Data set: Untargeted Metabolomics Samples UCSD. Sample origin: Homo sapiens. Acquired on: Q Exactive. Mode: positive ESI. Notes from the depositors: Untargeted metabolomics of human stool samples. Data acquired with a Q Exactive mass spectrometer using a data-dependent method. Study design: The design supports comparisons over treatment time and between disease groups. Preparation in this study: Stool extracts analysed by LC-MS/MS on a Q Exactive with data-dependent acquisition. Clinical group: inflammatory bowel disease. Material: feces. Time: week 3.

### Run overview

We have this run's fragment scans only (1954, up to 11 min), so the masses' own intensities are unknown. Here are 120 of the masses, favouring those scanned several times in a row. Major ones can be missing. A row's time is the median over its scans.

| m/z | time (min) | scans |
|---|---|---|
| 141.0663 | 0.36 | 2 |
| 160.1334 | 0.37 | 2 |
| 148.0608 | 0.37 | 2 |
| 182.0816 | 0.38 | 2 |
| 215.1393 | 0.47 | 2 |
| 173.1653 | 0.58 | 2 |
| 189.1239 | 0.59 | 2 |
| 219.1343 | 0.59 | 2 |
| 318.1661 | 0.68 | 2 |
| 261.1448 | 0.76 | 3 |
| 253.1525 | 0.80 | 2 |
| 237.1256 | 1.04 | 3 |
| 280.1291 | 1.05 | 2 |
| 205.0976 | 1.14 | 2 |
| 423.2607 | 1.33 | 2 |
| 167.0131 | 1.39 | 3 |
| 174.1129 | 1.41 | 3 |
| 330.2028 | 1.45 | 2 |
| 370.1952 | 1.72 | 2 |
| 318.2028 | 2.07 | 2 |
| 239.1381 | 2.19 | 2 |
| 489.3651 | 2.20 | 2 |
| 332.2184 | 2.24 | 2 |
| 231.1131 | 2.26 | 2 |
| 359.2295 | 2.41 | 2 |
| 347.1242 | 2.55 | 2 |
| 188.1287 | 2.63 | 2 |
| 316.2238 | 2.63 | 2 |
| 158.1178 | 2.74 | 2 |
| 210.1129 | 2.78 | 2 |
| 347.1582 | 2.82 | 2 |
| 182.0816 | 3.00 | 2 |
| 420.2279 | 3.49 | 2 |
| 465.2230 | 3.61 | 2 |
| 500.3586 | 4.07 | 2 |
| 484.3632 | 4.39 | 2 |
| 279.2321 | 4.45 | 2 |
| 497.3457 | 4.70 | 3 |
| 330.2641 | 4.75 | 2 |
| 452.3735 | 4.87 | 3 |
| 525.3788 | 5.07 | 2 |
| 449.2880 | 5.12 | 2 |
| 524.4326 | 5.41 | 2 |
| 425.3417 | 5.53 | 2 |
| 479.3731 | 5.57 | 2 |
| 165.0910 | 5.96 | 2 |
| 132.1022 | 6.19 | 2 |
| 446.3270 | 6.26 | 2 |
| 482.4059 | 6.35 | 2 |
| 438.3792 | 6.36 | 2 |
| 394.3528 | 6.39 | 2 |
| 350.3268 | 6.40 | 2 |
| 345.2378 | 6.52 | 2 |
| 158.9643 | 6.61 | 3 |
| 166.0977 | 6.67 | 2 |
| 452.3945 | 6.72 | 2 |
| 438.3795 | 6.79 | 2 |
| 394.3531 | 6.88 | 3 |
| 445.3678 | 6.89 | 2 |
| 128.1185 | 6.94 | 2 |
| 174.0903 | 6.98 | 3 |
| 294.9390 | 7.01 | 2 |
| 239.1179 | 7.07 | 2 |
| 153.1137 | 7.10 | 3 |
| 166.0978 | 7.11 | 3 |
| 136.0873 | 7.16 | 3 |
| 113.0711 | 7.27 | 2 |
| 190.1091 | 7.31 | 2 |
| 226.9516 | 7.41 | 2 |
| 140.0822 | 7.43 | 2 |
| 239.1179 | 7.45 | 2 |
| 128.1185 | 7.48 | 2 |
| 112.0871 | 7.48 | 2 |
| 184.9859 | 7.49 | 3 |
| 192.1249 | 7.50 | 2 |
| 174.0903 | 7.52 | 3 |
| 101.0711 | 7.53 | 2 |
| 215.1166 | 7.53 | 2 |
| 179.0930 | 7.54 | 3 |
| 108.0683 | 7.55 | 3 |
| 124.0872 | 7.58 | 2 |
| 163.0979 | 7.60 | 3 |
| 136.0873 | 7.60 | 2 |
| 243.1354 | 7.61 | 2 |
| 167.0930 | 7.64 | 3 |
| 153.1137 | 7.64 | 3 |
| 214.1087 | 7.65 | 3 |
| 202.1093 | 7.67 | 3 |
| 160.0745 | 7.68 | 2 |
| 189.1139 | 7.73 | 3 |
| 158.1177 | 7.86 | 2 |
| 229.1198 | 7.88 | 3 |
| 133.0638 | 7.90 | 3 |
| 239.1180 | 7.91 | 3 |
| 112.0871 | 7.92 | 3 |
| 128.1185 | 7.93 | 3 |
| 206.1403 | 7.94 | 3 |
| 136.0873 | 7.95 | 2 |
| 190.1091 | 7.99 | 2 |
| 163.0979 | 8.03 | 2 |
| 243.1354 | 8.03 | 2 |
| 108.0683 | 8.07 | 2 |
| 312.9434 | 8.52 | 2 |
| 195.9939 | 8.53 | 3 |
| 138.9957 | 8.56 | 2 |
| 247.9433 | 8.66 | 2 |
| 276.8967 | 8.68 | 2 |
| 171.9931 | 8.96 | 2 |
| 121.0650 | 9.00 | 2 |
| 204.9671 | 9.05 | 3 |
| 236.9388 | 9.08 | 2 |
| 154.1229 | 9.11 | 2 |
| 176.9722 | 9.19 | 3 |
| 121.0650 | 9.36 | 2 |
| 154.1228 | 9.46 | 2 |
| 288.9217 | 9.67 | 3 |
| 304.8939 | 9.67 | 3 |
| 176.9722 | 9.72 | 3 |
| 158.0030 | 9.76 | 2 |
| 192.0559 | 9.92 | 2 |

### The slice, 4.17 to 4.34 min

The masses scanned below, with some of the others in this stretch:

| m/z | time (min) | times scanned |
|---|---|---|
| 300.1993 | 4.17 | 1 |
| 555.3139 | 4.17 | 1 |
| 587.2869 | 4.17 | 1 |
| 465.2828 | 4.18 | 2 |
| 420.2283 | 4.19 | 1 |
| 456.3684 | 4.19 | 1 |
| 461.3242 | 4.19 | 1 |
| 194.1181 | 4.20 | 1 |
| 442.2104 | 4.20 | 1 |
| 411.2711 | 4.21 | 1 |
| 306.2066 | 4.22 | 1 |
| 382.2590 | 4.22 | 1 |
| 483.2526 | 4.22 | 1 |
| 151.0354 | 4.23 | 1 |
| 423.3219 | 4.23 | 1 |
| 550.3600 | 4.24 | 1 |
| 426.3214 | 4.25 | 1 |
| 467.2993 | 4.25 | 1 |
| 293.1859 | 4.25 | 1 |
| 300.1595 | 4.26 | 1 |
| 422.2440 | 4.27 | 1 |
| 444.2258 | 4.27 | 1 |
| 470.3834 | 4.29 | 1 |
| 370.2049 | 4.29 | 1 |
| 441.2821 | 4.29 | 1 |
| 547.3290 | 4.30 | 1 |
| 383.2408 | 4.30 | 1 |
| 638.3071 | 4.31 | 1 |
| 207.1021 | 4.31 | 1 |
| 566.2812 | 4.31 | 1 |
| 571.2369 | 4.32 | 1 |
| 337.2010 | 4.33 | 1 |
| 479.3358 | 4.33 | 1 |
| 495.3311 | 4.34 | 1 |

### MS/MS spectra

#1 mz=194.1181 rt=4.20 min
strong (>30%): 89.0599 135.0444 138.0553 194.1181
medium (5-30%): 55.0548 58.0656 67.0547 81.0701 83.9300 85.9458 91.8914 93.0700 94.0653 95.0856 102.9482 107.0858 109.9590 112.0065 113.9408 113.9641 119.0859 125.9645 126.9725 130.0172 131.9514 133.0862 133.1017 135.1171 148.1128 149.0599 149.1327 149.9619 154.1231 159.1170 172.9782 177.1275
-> Ion C11H16NO2+, likely [M+H]+ of C11H15NO2; structure open.
Candidates for C11H15NO2 [M+H]+, with the chance of each:
  Butyl 4-aminobenzoate, CCCCOC(=O)c1ccc(N)cc1 (6%)
  2-methylpropyl 6-methylpyridine-3-carboxylate, Cc1ccc(C(=O)OCC(C)C)cn1 (3%)
  4-(Butylamino)benzoic acid, CCCCNc1ccc(C(=O)O)cc1 (3%)
  other (88%)
Fragment ions:
  55.0548: C4H7+
  58.0656: C3H8N+
  67.0547: C5H7+
  81.0701: C6H9+
  93.0700: C7H9+
  94.0653: C6H8N+
  95.0856: C7H11+ (loss of C4H5NO2)
  107.0858: C8H11+ (loss of C3H5NO2)
  119.0859: C9H11+ (loss of C2H5NO2)
  133.1017: C10H13+ (loss of CH3NO2)
  135.0444: C8H7O2+ (loss of C3H9N)
  135.1171: C10H15+ (loss of CHNO2)
  138.0553: C7H8NO2+ (loss of C4H8)
  148.1128: C10H14N+ (loss of CH2O2)
  149.0599: C9H9O2+ (loss of C2H7N)
  194.1181: precursor

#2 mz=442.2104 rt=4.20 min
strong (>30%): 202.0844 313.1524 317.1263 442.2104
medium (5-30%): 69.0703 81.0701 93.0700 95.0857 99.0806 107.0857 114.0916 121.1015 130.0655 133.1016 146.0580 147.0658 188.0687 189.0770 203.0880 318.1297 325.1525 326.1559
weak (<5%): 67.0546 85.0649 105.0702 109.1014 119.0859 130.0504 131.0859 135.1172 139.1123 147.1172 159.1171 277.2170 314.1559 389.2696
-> Ion C25H29N3NaO3+, likely [M+Na]+ of C25H29N3O3; structure open.
Fragment ions:
  67.0546: C5H7+
  69.0703: C5H9+
  81.0701: C6H9+
  85.0649: C5H9O+
  93.0700: C7H9+
  95.0857: C7H11+
  99.0806: C6H11O+
  105.0702: C8H9+
  107.0857: C8H11+
  109.1014: C8H13+
  114.0916: C6H12NO+
  119.0859: C9H11+
  121.1015: C9H13+
  130.0504: C5H8NO3+
  130.0655: C9H8N+
  131.0859: C10H11+
  133.1016: C10H13+
  135.1172: C10H15+
  139.1123: C9H15O+
  146.0580: C7H9NNaO+
  147.1172: C11H15+
  159.1171: C12H15+
  188.0687: C9H11NNaO2+
  189.0770: C9H12NNaO2+•
  202.0844: C10H13NNaO2+
  313.1524: C16H22N2NaO3+
  317.1263: C18H18N2NaO2+
  325.1525: C17H22N2NaO3+
  442.2104: precursor

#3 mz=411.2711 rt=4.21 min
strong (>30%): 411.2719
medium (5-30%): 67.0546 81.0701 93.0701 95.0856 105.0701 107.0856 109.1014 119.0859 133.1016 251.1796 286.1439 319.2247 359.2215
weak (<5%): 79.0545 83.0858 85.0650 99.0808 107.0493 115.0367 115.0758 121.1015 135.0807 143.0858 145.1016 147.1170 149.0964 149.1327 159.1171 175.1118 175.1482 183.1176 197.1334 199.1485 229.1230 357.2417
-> Low-mass fragments fit 159.1171 C12H15+, 149.1327 C11H17+, 149.0964 C10H13O+, 147.1170 C11H15+, 145.1016 C11H13+, 143.0858 C11H11+, 135.0807 C9H11O+, 133.1016 C10H13+, 121.1015 C9H13+, 119.0859 C9H11+, 115.0758 C6H11O2+, 109.1014 C8H13+, 107.0856 C8H11+, 107.0493 C7H7O+, 105.0701 C8H9+, 99.0808 C6H11O+, 95.0856 C7H11+, 93.0701 C7H9+, 85.0650 C5H9O+, 83.0858 C6H11+, 81.0701 C6H9+, 79.0545 C6H7+, 67.0546 C5H7+. No formula scored well. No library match.

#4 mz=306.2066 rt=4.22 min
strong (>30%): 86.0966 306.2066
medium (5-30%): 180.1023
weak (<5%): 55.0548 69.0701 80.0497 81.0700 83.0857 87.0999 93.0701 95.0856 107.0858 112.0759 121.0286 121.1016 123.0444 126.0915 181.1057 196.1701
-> Ion C18H28NO3+, likely [M+H]+ of C18H27NO3; structure open. Class: Piperidines.
Candidates for C18H27NO3 [M+H]+, with the chance of each:
  O=C(CCCCCCc1ccc(O)c(O)c1)N1CCCCC1 (in silico) (23%)
  other (77%)
Fragment ions:
  86.0966: C5H12N+
  112.0759: C6H10NO+
  123.0444: C7H7O2+
  180.1023: C10H14NO2+
  306.2066: precursor

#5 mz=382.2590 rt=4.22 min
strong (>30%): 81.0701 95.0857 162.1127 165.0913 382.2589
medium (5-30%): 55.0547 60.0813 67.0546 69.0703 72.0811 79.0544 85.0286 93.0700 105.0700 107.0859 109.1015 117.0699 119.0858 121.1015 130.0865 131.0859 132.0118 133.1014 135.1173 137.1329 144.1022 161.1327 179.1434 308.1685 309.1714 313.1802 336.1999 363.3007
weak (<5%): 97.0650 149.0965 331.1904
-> Ion C21H36NO5+, likely [M+H]+ of C21H35NO5; structure open. Class: Fatty Acyls.
Fragment ions:
  55.0547: C4H7+
  60.0813: C3H10N+
  67.0546: C5H7+
  69.0703: C5H9+
  72.0811: C4H10N+
  79.0544: C6H7+
  81.0701: C6H9+
  85.0286: C4H5O2+
  93.0700: C7H9+
  95.0857: C7H11+
  97.0650: C6H9O+
  105.0700: C8H9+
  107.0859: C8H11+
  109.1015: C8H13+
  117.0699: C9H9+
  119.0858: C9H11+
  121.1015: C9H13+
  130.0865: C6H12NO2+
  131.0859: C10H11+
  133.1014: C10H13+
  135.1173: C10H15+
  137.1329: C10H17+
  144.1022: C7H14NO2+
  149.0965: C10H13O+
  161.1327: C12H17+
  162.1127: C7H16NO3+
  165.0913: C10H13O2+
  179.1434: C12H19O+
  382.2589: precursor

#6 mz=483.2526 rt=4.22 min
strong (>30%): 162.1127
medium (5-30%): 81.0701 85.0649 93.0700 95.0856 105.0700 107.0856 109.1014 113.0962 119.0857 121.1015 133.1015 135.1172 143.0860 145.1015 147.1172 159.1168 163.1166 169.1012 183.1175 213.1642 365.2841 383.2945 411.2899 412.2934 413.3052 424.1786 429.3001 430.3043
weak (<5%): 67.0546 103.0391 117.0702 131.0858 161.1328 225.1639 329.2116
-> Low-mass fragments fit 169.1012 C13H13+, 162.1127 C7H16NO3+, 159.1168 C12H15+, 147.1172 C11H15+, 145.1015 C11H13+, 143.0860 C11H11+, 135.1172 C10H15+, 133.1015 C10H13+, 121.1015 C9H13+, 119.0857 C9H11+, 113.0962 C7H13O+, 109.1014 C8H13+, 107.0856 C8H11+, 105.0700 C8H9+, 95.0856 C7H11+, 93.0700 C7H9+, 85.0649 C5H9O+, 81.0701 C6H9+. No formula scored well. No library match.

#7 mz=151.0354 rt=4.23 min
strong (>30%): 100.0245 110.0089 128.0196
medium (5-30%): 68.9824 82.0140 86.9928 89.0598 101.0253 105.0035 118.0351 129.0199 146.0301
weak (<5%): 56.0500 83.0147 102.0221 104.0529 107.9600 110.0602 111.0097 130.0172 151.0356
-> Reads as magnesium adduct ion (MgC5H7N2O2+).

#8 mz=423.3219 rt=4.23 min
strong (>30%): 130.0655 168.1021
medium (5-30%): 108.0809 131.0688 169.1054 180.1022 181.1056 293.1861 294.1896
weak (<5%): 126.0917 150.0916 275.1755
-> Ion C24H43N2O4+, likely [M+H]+ of C24H42N2O4; structure open. This scan alone may not settle the call.
Fragment ions:
  108.0809: C7H10N+
  130.0655: C9H8N+
  150.0916: C9H12NO+
  168.1021: C9H14NO2+
  180.1022: C10H14NO2+
  293.1861: C16H25N2O3+

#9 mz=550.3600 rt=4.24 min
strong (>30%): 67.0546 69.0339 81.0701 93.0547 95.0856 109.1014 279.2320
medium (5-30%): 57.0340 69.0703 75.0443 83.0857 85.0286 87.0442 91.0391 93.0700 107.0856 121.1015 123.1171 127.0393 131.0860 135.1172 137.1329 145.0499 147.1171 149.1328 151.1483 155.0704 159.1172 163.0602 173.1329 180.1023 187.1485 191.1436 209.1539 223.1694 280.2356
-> Tentative composition C27H52NO10+. Another ion of the same compound would help confirm this.
Fragment ions:
  57.0340: C3H5O+
  67.0546: C5H7+
  69.0339: C4H5O+
  69.0703: C5H9+
  75.0443: C3H7O2+
  81.0701: C6H9+
  83.0857: C6H11+
  85.0286: C4H5O2+
  87.0442: C4H7O2+
  91.0391: C3H7O3+
  93.0547: C3H9O3+
  93.0700: C7H9+
  95.0856: C7H11+
  107.0856: C8H11+
  109.1014: C8H13+
  121.1015: C9H13+
  123.1171: C9H15+
  127.0393: C6H7O3+
  131.0860: C10H11+
  135.1172: C10H15+
  137.1329: C10H17+
  145.0499: C6H9O4+
  147.1171: C11H15+
  149.1328: C11H17+
  151.1483: C11H19+
  155.0704: C8H11O3+
  159.1172: C12H15+
  163.0602: C6H11O5+
  173.1329: C13H17+
  180.1023: C10H14NO2+
  187.1485: C14H19+
  191.1436: C13H19O+
  209.1539: C13H21O2+
  223.1694: C14H23O2+
  279.2320: C18H31O2+

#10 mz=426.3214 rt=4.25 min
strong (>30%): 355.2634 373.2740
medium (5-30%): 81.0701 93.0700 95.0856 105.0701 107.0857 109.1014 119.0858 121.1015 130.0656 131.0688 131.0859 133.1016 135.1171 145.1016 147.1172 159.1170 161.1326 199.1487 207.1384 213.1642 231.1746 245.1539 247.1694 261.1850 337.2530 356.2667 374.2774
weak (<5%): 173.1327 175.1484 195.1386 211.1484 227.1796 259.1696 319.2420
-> Tentative: cholic acid (C24H40O5, [M+NH4]+), CC(CCC(=O)O)C1CCC2C3C(O)CC4CC(O)CCC4(C)C3CC(O)C12C, or a close isomer.
Fragment ions:
  81.0701: C6H9+
  93.0700: C7H9+
  95.0856: C7H11+
  105.0701: C8H9+
  107.0857: C8H11+
  119.0858: C9H11+
  121.1015: C9H13+
  131.0859: C10H11+
  133.1016: C10H13+
  135.1171: C10H15+
  145.1016: C11H13+
  147.1172: C11H15+
  159.1170: C12H15+
  161.1326: C12H17+
  173.1327: C13H17+
  199.1487: C15H19+
  213.1642: C16H21+
  227.1796: C17H23+
  337.2530: C24H33O+
  355.2634: C24H35O2+
  373.2740: C24H37O3+ (loss of 2 H2O + NH3)

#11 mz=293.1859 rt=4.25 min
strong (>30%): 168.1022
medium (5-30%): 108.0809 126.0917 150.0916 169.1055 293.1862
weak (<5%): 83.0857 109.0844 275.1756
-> Ion formula C16H25N2O3+; adduct and structure open.
Fragment ions:
  108.0809: C7H10N+
  126.0917: C7H12NO+
  150.0916: C9H12NO+
  168.1022: C9H14NO2+
  275.1756: C16H23N2O2+ (loss of H2O)
  293.1862: precursor

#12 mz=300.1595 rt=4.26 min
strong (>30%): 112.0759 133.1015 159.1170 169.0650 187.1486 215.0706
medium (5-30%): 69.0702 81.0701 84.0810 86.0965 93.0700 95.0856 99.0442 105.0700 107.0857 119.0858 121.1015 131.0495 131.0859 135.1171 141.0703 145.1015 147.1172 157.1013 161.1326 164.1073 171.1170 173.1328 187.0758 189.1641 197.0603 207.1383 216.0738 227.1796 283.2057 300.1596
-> Ion C18H22NO3+, likely [M+H]+ of C18H21NO3; structure open.
Candidates for C18H21NO3 [M+H]+, with the chance of each:
  O=C(C=CC=CC=Cc1ccc(O)c(O)c1)N1CCCCC1 (45%)
  O=C(CC=CC=Cc1ccc2c(c1)OCO2)N1CCCCC1 (9%)
  other (46%)
Fragment ions:
  69.0702: C5H9+
  81.0701: C6H9+
  84.0810: C5H10N+
  86.0965: C5H12N+
  93.0700: C7H9+
  95.0856: C7H11+
  99.0442: C5H7O2+
  105.0700: C8H9+
  107.0857: C8H11+
  112.0759: C6H10NO+
  119.0858: C9H11+
  121.1015: C9H13+
  131.0495: C9H7O+
  131.0859: C10H11+
  133.1015: C10H13+
  135.1171: C10H15+
  141.0703: C11H9+
  145.1015: C11H13+
  147.1172: C11H15+
  157.1013: C12H13+
  159.1170: C12H15+
  161.1326: C12H17+
  164.1073: C10H14NO+
  169.0650: C12H9O+
  171.1170: C13H15+
  173.1328: C13H17+
  187.0758: C12H11O2+
  187.1486: C14H19+
  197.0603: C13H9O2+
  207.1383: C13H19O2+ (loss of C5H3NO)
  215.0706: C13H11O3+ (loss of C5H11N)
  300.1596: precursor

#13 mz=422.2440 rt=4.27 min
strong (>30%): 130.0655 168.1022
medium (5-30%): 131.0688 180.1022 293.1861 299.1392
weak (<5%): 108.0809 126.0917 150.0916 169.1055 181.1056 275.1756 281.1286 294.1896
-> Ion C25H32N3O3+, likely [M+H]+ of C25H31N3O3; structure open.
Fragment ions:
  108.0809: C7H10N+
  130.0655: C9H8N+
  168.1022: C9H14NO2+
  180.1022: C10H14NO2+
  293.1861: C16H25N2O3+
  299.1392: C17H19N2O3+

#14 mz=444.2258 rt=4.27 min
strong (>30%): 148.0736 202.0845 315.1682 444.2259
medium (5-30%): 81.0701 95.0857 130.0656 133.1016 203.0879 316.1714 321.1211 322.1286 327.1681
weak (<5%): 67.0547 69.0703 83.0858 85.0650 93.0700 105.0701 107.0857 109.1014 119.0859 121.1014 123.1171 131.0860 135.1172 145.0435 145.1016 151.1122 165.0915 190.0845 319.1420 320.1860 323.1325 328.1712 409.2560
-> Comes out with scan 13, and together they fit one molecule, C25H31N3O3, as [M+H]+ there and [M+Na]+ here. The ion is then C25H31N3NaO3+.
Fragment ions:
  81.0701: C6H9+
  95.0857: C7H11+
  107.0857: C8H11+
  109.1014: C8H13+
  121.1014: C9H13+
  130.0656: C9H8N+
  133.1016: C10H13+
  148.0736: C7H11NNaO+
  202.0845: C10H13NNaO2+
  315.1682: C16H24N2NaO3+
  319.1420: C18H20N2NaO2+
  321.1211: C17H18N2NaO3+
  322.1286: C17H19N2NaO3+•
  327.1681: C17H24N2NaO3+
  444.2259: precursor

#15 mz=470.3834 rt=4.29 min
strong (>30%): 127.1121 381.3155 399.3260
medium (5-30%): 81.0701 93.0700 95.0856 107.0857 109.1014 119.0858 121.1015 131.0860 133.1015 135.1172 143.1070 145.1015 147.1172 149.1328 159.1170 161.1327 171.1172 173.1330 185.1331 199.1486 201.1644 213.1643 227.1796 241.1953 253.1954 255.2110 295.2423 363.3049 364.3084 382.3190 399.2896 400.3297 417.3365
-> Ion C27H52NO5+, likely [M+NH4]+ of C27H48O5; structure open. Class: Steroids and steroid derivatives.
Candidates for C27H48O5 [M+NH4]+, with the chance of each:
  5beta-Bufol, CC(CCCC(C)(O)CO)C1CCC2C3C(O)CC4CC(O)CCC4(C)C3CC(O)C12C (14%)
  5b-Cholestane-3a,7a,12a,24,25-pentol, CC(CCC(O)C(C)(C)O)C1CCC2C3C(O)CC4CC(O)CCC4(C)C3CC(O)C12C (8%)
  5b-Cholestane-3a,7a,12a,23R,25-pentol, CC(CC(O)CC(C)(C)O)C1CCC2C3C(O)CC4CC(O)CCC4(C)C3CC(O)C12C (5%)
  5beta-cholestane-3alpha,7alpha,12alpha,24,26-pentol, CC(CO)C(O)CCC(C)C1CCC2C3C(O)CC4CC(O)CCC4(C)C3CC(O)C12C (4%)
  other (69%)
Fragment ions:
  81.0701: C6H9+
  93.0700: C7H9+
  95.0856: C7H11+
  107.0857: C8H11+
  109.1014: C8H13+
  119.0858: C9H11+
  121.1015: C9H13+
  127.1121: C8H15O+
  131.0860: C10H11+
  133.1015: C10H13+
  135.1172: C10H15+
  143.1070: C8H15O2+
  145.1015: C11H13+
  147.1172: C11H15+
  149.1328: C11H17+
  159.1170: C12H15+
  161.1327: C12H17+
  171.1172: C13H15+
  173.1330: C13H17+
  185.1331: C14H17+
  199.1486: C15H19+
  201.1644: C15H21+
  213.1643: C16H21+
  227.1796: C17H23+
  241.1953: C18H25+
  253.1954: C19H25+
  255.2110: C19H27+
  381.3155: C27H41O+
  399.3260: C27H43O2+
  417.3365: C27H45O3+ (loss of 2 H2O + NH3)

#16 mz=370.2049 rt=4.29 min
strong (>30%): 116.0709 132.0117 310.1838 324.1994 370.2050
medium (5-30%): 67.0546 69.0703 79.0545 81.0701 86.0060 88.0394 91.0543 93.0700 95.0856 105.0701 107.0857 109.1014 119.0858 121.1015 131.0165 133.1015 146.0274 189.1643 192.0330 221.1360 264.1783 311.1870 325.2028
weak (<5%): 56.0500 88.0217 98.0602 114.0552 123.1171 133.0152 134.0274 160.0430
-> Ion C19H32NO4S+, likely [M+H]+ of C19H31NO4S; structure open. Class: Carboxylic acids and derivatives.
Fragment ions:
  67.0546: C5H7+
  69.0703: C5H9+
  79.0545: C6H7+
  81.0701: C6H9+
  86.0060: C3H4NS+
  88.0217: C3H6NS+
  88.0394: C3H6NO2+
  91.0543: C7H7+
  93.0700: C7H9+
  95.0856: C7H11+
  98.0602: C5H8NO+
  105.0701: C8H9+
  107.0857: C8H11+
  109.1014: C8H13+
  114.0552: C5H8NO2+
  116.0709: C5H10NO2+
  119.0858: C9H11+
  121.1015: C9H13+
  123.1171: C9H15+
  131.0165: C5H7O2S+
  132.0117: C4H6NO2S+
  133.1015: C10H13+
  134.0274: C4H8NO2S+
  146.0274: C5H8NO2S+
  160.0430: C6H10NO2S+
  189.1643: C14H21+
  192.0330: C6H10NO4S+
  264.1783: C16H26NS+
  310.1838: C17H28NO2S+ (loss of C2H4O2)
  324.1994: C18H30NO2S+ (loss of CH2O2)
  370.2050: precursor

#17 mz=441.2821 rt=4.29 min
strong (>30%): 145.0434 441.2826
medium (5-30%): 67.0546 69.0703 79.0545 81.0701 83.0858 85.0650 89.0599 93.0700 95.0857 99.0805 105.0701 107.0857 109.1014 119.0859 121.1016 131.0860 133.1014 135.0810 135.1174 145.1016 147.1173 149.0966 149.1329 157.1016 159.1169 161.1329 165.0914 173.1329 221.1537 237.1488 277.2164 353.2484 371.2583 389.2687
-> Low-mass fragments fit 173.1329 C13H17+, 165.0914 C10H13O2+, 161.1329 C12H17+, 159.1169 C12H15+, 157.1016 C12H13+, 149.1329 C11H17+, 149.0966 C10H13O+, 147.1173 C11H15+, 145.1016 C11H13+, 135.1174 C10H15+, 135.0810 C9H11O+, 133.1014 C10H13+, 131.0860 C10H11+, 121.1016 C9H13+, 119.0859 C9H11+, 109.1014 C8H13+, 107.0857 C8H11+, 105.0701 C8H9+, 99.0805 C6H11O+, 95.0857 C7H11+, 93.0700 C7H9+, 89.0599 C4H9O2+, 85.0650 C5H9O+, 83.0858 C6H11+, 81.0701 C6H9+, 79.0545 C6H7+, 69.0703 C5H9+, 67.0546 C5H7+. Commonly read as 89.0599 (polyethylene glycol unit), though other structures fit. No formula scored well. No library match.

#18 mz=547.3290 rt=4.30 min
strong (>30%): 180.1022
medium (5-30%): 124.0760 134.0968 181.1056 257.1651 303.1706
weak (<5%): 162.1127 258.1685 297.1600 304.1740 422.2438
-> Tentative composition C32H43N4O4+.
Fragment ions:
  124.0760: C7H10NO+
  134.0968: C9H12N+
  180.1022: C10H14NO2+
  257.1651: C16H21N2O+
  303.1706: C17H23N2O3+

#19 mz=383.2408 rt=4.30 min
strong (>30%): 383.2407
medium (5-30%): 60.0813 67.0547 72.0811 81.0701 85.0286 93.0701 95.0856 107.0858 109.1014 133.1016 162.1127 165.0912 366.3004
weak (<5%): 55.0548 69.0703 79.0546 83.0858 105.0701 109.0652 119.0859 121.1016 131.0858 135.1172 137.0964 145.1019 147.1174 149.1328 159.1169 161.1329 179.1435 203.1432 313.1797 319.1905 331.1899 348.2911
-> Low-mass fragments fit 162.1127 C7H16NO3+, 161.1329 C12H17+, 159.1169 C12H15+, 149.1328 C11H17+, 147.1174 C11H15+, 145.1019 C11H13+, 137.0964 C9H13O+, 135.1172 C10H15+, 133.1016 C10H13+, 131.0858 C10H11+, 121.1016 C9H13+, 119.0859 C9H11+, 109.1014 C8H13+, 109.0652 C7H9O+, 107.0858 C8H11+, 105.0701 C8H9+, 95.0856 C7H11+, 93.0701 C7H9+, 85.0286 C4H5O2+, 83.0858 C6H11+, 81.0701 C6H9+, 79.0546 C6H7+, 72.0811 C4H10N+, 69.0703 C5H9+, 67.0547 C5H7+, 60.0813 C3H10N+, 55.0548 C4H7+. Commonly read as 85.0286 (the acylcarnitine marker), though other structures fit. No formula scored well. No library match.

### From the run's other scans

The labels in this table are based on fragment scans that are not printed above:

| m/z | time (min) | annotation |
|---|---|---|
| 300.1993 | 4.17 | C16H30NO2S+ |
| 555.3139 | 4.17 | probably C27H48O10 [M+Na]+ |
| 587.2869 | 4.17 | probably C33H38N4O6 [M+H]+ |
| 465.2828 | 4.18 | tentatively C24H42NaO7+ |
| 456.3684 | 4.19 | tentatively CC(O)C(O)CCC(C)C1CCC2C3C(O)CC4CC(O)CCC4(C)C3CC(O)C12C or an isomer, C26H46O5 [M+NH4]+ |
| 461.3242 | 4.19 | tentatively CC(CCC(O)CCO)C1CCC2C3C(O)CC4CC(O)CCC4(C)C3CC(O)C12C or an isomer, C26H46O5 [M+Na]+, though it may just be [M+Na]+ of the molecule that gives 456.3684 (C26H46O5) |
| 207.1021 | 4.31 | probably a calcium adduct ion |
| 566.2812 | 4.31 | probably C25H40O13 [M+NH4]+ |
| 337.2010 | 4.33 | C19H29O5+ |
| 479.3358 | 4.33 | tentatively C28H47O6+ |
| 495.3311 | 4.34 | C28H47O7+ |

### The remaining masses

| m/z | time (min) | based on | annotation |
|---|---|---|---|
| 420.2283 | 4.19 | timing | probably [M+H]+ of the molecule that gives 442.2104 (C25H29N3O3) |
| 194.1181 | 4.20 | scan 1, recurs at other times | probably C11H15NO2 [M+H]+ (perhaps background, or a peak's tail) |
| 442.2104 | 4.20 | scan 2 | probably C25H29N3O3 [M+Na]+ |
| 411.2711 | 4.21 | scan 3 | unknown |
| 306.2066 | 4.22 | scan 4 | probably C18H27NO3 [M+H]+ |
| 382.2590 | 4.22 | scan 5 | probably C21H35NO5 [M+H]+ |
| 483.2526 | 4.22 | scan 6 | unknown |
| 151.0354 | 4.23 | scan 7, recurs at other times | probably a magnesium adduct ion (perhaps background, or a peak's tail) |
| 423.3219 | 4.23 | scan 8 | probably C24H42N2O4 [M+H]+ |
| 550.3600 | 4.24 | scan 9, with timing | probably [M+NH4]+ of the molecule that gives 555.3139 (C27H48O10) |
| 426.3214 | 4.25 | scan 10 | tentatively cholic acid or an isomer, C24H40O5 [M+NH4]+ |
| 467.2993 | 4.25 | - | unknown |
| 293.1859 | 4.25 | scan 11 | C16H25N2O3+ |
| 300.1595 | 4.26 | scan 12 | probably C18H21NO3 [M+H]+ |
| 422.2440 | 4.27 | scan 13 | probably C25H31N3O3 [M+H]+ |
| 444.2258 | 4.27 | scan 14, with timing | probably [M+Na]+ of the molecule that gives 422.2440 (C25H31N3O3) |
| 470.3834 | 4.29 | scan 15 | probably C27H48O5 [M+NH4]+ |
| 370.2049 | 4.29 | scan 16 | probably C19H31NO4S [M+H]+ |
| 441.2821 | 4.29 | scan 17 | unknown |
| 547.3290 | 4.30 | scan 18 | tentatively C32H43N4O4+ |
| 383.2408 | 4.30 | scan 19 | unknown |
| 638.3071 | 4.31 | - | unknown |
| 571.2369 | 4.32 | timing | probably [M+Na]+ of the molecule that gives 566.2812 (C25H40O13) |

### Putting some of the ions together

- At 4.17 min, 2 masses probably come from one molecule, C27H48O10: 555.3139 [M+Na]+ and 550.3600 [M+NH4]+.
- At 4.20 min, 2 masses probably come from one molecule, C25H29N3O3: 442.2104 [M+Na]+ and 420.2283 [M+H]+.
- At 4.27 min, 2 masses probably come from one molecule, C25H31N3O3: 422.2440 [M+H]+ and 444.2258 [M+Na]+.
- At 4.31 min, 2 masses probably come from one molecule, C25H40O13: 566.2812 [M+NH4]+ and 571.2369 [M+Na]+.